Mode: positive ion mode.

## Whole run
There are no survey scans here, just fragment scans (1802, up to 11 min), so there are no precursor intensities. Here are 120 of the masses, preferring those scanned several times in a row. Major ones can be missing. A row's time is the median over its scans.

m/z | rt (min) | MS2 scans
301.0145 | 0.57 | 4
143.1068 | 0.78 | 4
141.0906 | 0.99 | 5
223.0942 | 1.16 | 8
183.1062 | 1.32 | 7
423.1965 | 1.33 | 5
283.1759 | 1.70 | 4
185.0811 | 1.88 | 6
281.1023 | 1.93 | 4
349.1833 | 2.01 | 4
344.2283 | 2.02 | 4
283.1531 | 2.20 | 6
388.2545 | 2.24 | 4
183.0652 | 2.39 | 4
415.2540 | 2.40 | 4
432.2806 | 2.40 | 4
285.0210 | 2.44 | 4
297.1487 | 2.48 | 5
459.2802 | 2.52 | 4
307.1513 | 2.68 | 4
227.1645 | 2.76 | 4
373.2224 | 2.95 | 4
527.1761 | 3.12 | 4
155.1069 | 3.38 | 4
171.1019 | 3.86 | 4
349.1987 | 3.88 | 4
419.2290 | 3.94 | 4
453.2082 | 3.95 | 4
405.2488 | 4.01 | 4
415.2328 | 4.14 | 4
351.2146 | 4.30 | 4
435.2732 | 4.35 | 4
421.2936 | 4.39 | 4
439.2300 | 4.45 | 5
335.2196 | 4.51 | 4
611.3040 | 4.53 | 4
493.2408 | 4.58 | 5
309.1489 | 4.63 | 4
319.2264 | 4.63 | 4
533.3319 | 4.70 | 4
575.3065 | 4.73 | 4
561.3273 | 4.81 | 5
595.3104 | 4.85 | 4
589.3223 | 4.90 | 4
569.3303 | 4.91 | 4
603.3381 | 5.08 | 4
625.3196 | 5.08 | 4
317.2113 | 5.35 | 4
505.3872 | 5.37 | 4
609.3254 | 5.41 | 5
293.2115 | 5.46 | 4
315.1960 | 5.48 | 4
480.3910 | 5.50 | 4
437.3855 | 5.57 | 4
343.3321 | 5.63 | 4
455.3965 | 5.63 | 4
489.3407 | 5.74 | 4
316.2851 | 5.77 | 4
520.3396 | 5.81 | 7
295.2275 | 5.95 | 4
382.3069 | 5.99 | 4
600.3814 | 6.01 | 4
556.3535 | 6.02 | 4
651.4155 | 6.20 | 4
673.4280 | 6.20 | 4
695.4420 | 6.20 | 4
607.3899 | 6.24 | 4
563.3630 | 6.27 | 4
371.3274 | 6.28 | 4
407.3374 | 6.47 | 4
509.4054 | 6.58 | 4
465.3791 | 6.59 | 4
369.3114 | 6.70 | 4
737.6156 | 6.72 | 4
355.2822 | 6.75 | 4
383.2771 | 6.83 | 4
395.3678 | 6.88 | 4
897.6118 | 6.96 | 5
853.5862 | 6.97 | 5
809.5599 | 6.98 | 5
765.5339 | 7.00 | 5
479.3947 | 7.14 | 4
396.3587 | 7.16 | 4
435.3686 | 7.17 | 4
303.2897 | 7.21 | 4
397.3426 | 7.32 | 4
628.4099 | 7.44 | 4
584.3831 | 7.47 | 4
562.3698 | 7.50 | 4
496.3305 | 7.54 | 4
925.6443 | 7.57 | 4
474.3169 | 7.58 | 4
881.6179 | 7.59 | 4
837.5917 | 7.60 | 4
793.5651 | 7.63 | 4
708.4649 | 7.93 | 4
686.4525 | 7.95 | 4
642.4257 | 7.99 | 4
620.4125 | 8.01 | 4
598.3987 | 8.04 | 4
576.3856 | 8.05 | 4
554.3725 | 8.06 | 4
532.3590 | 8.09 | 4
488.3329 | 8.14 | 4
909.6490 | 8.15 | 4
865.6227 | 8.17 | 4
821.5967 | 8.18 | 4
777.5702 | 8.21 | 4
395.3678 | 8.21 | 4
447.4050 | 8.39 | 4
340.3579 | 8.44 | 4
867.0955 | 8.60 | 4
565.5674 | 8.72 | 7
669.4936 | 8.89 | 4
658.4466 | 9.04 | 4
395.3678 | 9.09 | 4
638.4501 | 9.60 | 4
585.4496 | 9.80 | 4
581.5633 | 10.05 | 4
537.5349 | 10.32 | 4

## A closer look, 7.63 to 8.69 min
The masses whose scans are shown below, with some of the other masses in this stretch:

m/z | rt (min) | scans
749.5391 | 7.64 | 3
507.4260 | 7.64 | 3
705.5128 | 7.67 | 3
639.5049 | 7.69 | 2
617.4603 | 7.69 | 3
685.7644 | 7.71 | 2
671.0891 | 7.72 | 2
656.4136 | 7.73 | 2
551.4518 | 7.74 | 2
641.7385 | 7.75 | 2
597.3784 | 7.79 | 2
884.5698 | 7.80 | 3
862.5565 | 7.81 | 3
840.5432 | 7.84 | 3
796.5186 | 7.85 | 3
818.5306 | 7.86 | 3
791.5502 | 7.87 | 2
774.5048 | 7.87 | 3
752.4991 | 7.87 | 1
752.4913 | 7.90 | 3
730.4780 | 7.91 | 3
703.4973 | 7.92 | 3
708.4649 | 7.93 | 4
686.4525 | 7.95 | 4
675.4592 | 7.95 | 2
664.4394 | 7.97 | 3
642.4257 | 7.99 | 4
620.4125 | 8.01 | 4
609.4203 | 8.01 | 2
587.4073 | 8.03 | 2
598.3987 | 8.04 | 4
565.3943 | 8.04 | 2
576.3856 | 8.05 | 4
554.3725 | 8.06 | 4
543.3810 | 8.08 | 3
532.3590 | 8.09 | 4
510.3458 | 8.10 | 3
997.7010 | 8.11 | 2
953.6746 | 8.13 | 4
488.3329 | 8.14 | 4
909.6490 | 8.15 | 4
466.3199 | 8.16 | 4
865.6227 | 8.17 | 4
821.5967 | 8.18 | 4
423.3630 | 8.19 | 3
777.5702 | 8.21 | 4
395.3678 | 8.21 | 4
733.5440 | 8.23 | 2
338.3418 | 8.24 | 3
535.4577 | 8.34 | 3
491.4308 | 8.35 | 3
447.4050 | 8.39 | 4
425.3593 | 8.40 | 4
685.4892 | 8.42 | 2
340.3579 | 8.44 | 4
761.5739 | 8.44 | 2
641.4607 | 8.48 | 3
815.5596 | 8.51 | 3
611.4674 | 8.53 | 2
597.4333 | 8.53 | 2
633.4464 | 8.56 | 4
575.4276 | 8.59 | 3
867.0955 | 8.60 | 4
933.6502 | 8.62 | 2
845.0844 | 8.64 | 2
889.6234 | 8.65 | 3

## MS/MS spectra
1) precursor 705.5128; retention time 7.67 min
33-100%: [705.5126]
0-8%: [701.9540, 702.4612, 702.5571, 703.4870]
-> Ion formula probably C36H74NaO11+. This ion alone may not settle the call.

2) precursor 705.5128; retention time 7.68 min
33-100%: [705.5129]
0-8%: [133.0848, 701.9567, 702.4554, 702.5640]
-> Ion formula probably C36H74NaO11+. This ion alone may not settle the call.

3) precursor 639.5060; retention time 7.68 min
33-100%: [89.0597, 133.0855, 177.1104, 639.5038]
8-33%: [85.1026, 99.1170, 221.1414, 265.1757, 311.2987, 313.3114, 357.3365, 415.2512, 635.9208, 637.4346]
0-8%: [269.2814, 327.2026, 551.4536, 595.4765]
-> Ion formula probably C34H71O10+. This scan alone may not settle the call.

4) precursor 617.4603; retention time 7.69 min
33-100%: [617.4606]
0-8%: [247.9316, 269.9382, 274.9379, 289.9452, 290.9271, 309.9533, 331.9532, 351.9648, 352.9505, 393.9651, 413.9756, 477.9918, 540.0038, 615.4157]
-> Ion formula probably C32H66NaO9+. This ion alone may not settle the call.

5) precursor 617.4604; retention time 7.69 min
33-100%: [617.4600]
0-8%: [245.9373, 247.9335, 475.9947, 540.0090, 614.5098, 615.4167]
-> Ion formula probably C32H66NaO9+. This ion alone may not settle the call.

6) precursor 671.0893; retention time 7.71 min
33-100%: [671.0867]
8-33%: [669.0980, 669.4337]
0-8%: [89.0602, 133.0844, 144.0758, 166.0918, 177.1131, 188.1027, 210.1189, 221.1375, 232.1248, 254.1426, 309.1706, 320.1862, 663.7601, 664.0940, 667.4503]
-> Low-mass fragments fit 144.0758 C5H10N3O2+, 89.0602 C4H9O2+.

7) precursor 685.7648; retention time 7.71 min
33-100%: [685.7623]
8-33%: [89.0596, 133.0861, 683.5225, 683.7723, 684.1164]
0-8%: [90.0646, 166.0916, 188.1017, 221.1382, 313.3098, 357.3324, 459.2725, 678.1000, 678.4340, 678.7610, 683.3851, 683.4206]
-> Low-mass fragments fit 133.0861 C6H13O3+, 89.0596 C4H9O2+.

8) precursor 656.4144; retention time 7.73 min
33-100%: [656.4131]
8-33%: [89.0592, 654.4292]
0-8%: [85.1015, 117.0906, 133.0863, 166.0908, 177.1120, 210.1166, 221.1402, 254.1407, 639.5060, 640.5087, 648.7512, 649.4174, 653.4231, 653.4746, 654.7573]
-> Low-mass fragments fit 133.0863 C6H13O3+, 89.0592 C4H9O2+, 85.1015 C6H13+.

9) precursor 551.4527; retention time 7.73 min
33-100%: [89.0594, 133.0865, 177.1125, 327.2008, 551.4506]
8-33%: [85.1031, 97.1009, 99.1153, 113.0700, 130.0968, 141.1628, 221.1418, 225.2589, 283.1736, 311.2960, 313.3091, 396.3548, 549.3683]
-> Ion C30H63O8+, likely [M+H]+ of C30H62O8; structure open. This scan alone may not settle the call.
Structure candidates for C30H62O8 [M+H]+, most likely first:
- CCCCCCCCCCCCCCCCOCCOCCOCCOCCOCCOCCOCCO (0.28)
- other (0.72)

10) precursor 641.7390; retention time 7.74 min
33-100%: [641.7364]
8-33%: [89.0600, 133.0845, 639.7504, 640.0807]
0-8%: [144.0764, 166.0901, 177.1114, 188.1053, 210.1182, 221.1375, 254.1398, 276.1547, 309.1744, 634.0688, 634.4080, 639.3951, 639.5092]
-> Low-mass fragments fit 144.0764 C5H10N3O2+, 89.0600 C4H9O2+.

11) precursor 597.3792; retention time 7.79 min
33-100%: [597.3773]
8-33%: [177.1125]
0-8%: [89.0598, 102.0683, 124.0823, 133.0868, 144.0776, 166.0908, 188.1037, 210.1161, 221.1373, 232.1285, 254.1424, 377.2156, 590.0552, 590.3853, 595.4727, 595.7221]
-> Low-mass fragments fit 89.0598 C4H9O2+.

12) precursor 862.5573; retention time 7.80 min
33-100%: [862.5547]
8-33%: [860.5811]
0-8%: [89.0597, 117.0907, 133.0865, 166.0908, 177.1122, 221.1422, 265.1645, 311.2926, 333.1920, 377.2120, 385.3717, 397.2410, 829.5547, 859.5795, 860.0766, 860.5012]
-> Low-mass fragments fit 117.0907 C6H13O2+, 89.0597 C4H9O2+.

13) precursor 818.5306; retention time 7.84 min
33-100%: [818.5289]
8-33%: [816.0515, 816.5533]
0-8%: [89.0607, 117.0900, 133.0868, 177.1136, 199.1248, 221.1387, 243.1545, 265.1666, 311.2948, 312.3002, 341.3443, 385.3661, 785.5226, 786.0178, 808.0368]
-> Ion formula probably C46H77NO9P+. This scan alone may not settle the call.

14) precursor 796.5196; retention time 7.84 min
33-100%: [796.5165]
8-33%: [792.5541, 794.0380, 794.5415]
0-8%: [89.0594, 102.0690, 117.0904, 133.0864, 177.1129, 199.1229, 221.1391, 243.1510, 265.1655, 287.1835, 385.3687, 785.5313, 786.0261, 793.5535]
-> Low-mass fragments fit 133.0864 C6H13O3+, 89.0594 C4H9O2+.

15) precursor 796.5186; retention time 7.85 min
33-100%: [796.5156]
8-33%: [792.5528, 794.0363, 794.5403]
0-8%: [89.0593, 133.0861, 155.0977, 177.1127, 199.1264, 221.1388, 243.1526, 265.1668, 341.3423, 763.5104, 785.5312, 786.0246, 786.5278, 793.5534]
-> Low-mass fragments fit 133.0861 C6H13O3+, 89.0593 C4H9O2+.

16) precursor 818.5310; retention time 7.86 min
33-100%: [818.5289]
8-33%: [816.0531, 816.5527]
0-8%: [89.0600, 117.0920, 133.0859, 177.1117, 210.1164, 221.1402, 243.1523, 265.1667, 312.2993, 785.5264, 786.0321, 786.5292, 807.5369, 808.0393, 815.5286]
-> Ion formula probably C46H77NO9P+. This scan alone may not settle the call.

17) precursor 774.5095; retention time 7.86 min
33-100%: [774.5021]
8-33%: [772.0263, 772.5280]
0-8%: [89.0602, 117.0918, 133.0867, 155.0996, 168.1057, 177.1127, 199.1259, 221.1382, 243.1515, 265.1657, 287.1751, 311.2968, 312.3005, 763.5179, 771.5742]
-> Low-mass fragments fit 89.0602 C4H9O2+.

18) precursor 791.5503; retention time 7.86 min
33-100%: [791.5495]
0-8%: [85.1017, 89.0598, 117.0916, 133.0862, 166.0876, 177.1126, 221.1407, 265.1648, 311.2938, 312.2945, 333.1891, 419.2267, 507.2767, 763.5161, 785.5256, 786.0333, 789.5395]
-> Neutral losses: C2H4 to 763.5161. Ion formula probably C40H80NaO13+.

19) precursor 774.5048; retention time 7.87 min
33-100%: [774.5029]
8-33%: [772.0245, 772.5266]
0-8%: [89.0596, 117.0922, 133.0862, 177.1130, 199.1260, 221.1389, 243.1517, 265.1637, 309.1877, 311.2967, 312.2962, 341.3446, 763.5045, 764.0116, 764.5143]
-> Low-mass fragments fit 133.0862 C6H13O3+, 89.0596 C4H9O2+.

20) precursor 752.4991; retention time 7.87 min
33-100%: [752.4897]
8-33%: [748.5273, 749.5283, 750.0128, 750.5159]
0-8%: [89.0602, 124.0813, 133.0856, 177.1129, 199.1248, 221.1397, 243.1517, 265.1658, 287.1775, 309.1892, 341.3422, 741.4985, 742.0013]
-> Low-mass fragments fit 133.0856 C6H13O3+, 89.0602 C4H9O2+.

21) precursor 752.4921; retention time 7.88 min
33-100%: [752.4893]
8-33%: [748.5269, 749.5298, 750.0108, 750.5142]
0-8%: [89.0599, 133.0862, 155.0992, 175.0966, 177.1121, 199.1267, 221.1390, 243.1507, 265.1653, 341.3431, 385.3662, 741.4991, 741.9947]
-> Low-mass fragments fit 133.0862 C6H13O3+, 89.0599 C4H9O2+.

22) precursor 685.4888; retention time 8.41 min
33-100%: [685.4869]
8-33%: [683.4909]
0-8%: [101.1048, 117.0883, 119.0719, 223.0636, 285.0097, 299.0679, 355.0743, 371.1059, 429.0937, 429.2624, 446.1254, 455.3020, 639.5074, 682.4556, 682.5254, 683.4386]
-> Ion formula probably C38H69O10+. This scan alone may not settle the call.

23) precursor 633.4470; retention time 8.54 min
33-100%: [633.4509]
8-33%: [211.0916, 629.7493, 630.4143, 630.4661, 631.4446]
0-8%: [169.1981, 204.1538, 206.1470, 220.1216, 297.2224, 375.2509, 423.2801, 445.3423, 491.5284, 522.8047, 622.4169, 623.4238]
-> Ion formula probably C39H62NaO5+. This ion alone may not settle the call.

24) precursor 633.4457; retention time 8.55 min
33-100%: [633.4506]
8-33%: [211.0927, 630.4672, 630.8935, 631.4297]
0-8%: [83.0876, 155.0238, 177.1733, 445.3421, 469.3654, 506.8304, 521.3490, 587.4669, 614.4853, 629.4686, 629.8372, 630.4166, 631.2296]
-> Ion formula probably C39H62NaO5+. This ion alone may not settle the call.

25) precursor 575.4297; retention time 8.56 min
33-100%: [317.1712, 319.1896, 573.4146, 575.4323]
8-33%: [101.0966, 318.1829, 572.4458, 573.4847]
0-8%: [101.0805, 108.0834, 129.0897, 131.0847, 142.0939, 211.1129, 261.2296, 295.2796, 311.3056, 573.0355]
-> Ion formula probably C35H59O6+.

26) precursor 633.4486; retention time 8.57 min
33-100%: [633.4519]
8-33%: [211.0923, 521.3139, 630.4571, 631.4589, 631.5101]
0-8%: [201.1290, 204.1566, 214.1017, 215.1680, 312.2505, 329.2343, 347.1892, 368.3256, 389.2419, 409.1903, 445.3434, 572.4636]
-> No confident match or formula.

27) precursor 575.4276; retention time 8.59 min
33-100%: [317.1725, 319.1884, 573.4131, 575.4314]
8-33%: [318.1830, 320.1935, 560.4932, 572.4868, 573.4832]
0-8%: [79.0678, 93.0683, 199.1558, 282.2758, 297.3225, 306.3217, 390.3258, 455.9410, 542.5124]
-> Ion formula probably C35H59O6+. This scan alone may not settle the call.

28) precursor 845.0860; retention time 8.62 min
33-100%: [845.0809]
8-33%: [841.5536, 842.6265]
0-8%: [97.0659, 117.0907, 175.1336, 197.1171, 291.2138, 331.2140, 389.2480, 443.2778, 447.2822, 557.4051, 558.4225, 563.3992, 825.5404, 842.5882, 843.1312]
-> Low-mass fragments fit 117.0907 C6H13O2+.

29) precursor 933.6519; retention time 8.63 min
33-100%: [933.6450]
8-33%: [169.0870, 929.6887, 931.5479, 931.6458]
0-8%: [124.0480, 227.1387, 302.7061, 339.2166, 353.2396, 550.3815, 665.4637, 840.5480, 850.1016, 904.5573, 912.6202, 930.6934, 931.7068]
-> Ion formula probably C48H94NaO15+. This ion alone may not settle the call.

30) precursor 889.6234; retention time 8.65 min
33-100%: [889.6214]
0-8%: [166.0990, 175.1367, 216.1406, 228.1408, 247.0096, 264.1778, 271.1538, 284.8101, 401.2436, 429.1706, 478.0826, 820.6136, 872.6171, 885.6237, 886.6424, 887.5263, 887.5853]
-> Ion formula probably C46H90NaO14+. This scan alone may not settle the call.

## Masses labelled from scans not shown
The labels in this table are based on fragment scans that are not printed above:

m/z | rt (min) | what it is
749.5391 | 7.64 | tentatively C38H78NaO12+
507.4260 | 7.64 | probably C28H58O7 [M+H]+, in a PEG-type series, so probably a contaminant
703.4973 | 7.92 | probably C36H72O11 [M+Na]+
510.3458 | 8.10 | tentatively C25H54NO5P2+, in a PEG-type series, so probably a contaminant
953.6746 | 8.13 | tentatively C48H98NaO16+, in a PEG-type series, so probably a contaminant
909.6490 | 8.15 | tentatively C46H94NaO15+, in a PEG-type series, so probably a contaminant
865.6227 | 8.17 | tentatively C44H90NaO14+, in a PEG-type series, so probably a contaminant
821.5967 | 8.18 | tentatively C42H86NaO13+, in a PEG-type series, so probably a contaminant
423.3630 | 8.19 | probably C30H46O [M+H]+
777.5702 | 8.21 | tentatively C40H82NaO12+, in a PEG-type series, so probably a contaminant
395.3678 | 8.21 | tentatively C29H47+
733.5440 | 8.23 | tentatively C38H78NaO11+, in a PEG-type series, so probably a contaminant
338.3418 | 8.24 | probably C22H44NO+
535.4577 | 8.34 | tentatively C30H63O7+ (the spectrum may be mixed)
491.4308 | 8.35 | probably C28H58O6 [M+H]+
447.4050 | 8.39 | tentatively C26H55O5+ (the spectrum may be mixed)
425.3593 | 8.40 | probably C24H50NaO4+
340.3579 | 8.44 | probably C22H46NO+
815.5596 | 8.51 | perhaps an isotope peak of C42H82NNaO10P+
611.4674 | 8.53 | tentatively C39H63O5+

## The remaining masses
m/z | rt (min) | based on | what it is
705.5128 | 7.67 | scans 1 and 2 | tentatively C36H74NaO11+
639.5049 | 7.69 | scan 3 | tentatively C34H71O10+, in a PEG-type series, so probably a contaminant
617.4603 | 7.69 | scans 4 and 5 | tentatively C32H66NaO9+
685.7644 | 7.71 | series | probably a PEG-type polymer or detergent, in a series 44.026 Da apart in neutral mass
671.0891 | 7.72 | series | probably a PEG-type polymer or detergent, in a series 44.026 Da apart in neutral mass
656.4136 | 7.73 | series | probably a PEG-type polymer or detergent, in a series 44.026 Da apart in neutral mass
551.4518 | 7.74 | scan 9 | probably C30H62O8 [M+H]+, in a PEG-type series, so probably a contaminant
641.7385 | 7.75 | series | probably a PEG-type polymer or detergent, in a series 44.026 Da apart in neutral mass
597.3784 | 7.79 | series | probably a PEG-type polymer or detergent, in a series 44.026 Da apart in neutral mass
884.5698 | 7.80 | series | probably a PEG-type polymer or detergent, in a series 44.026 Da apart in neutral mass
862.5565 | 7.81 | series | probably a PEG-type polymer or detergent, in a series 44.026 Da apart in neutral mass
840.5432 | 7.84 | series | probably a PEG-type polymer or detergent, in a series 44.026 Da apart in neutral mass
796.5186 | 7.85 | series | probably a PEG-type polymer or detergent, in a series 44.026 Da apart in neutral mass
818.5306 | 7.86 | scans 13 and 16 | tentatively C46H77NO9P+, in a PEG-type series, so probably a contaminant
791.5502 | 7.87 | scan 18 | tentatively C40H80NaO13+
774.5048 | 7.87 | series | probably a PEG-type polymer or detergent, in a series 44.026 Da apart in neutral mass
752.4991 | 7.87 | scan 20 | unknown
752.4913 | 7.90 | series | probably a PEG-type polymer or detergent, in a series 44.026 Da apart in neutral mass
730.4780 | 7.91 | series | probably a PEG-type polymer or detergent, in a series 44.026 Da apart in neutral mass
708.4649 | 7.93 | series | probably a PEG-type polymer or detergent, in a series 44.026 Da apart in neutral mass
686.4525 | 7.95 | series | probably a PEG-type polymer or detergent, in a series 44.026 Da apart in neutral mass
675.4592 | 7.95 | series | probably a PEG-type polymer or detergent, in a series 44.026 Da apart in neutral mass
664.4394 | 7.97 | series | probably a PEG-type polymer or detergent, in a series 44.026 Da apart in neutral mass
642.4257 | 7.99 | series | probably a PEG-type polymer or detergent, in a series 44.026 Da apart in neutral mass
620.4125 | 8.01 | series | probably a PEG-type polymer or detergent, in a series 44.026 Da apart in neutral mass
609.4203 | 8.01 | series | probably a PEG-type polymer or detergent, in a series 44.026 Da apart in neutral mass
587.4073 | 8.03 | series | probably a PEG-type polymer or detergent, in a series 44.026 Da apart in neutral mass
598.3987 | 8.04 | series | probably a PEG-type polymer or detergent, in a series 44.026 Da apart in neutral mass
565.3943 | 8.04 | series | probably a PEG-type polymer or detergent, in a series 44.026 Da apart in neutral mass
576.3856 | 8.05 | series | probably a PEG-type polymer or detergent, in a series 44.026 Da apart in neutral mass
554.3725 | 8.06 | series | probably a PEG-type polymer or detergent, in a series 44.026 Da apart in neutral mass
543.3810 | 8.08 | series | probably a PEG-type polymer or detergent, in a series 44.026 Da apart in neutral mass
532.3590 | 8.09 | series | probably a PEG-type polymer or detergent, in a series 44.026 Da apart in neutral mass
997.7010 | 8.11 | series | probably a PEG-type polymer or detergent, in a series 44.026 Da apart in neutral mass
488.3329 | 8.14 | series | probably a PEG-type polymer or detergent, in a series 44.026 Da apart in neutral mass
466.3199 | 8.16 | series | probably a PEG-type polymer or detergent, in a series 44.026 Da apart in neutral mass
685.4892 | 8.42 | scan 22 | tentatively C38H69O10+
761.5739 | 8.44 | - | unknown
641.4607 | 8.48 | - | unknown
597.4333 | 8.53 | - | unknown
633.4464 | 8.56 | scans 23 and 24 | tentatively C39H62NaO5+
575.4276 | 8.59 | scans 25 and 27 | tentatively C35H59O6+
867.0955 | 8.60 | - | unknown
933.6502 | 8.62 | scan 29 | tentatively C48H94NaO15+
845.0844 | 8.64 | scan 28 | unknown
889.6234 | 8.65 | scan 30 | tentatively C46H90NaO14+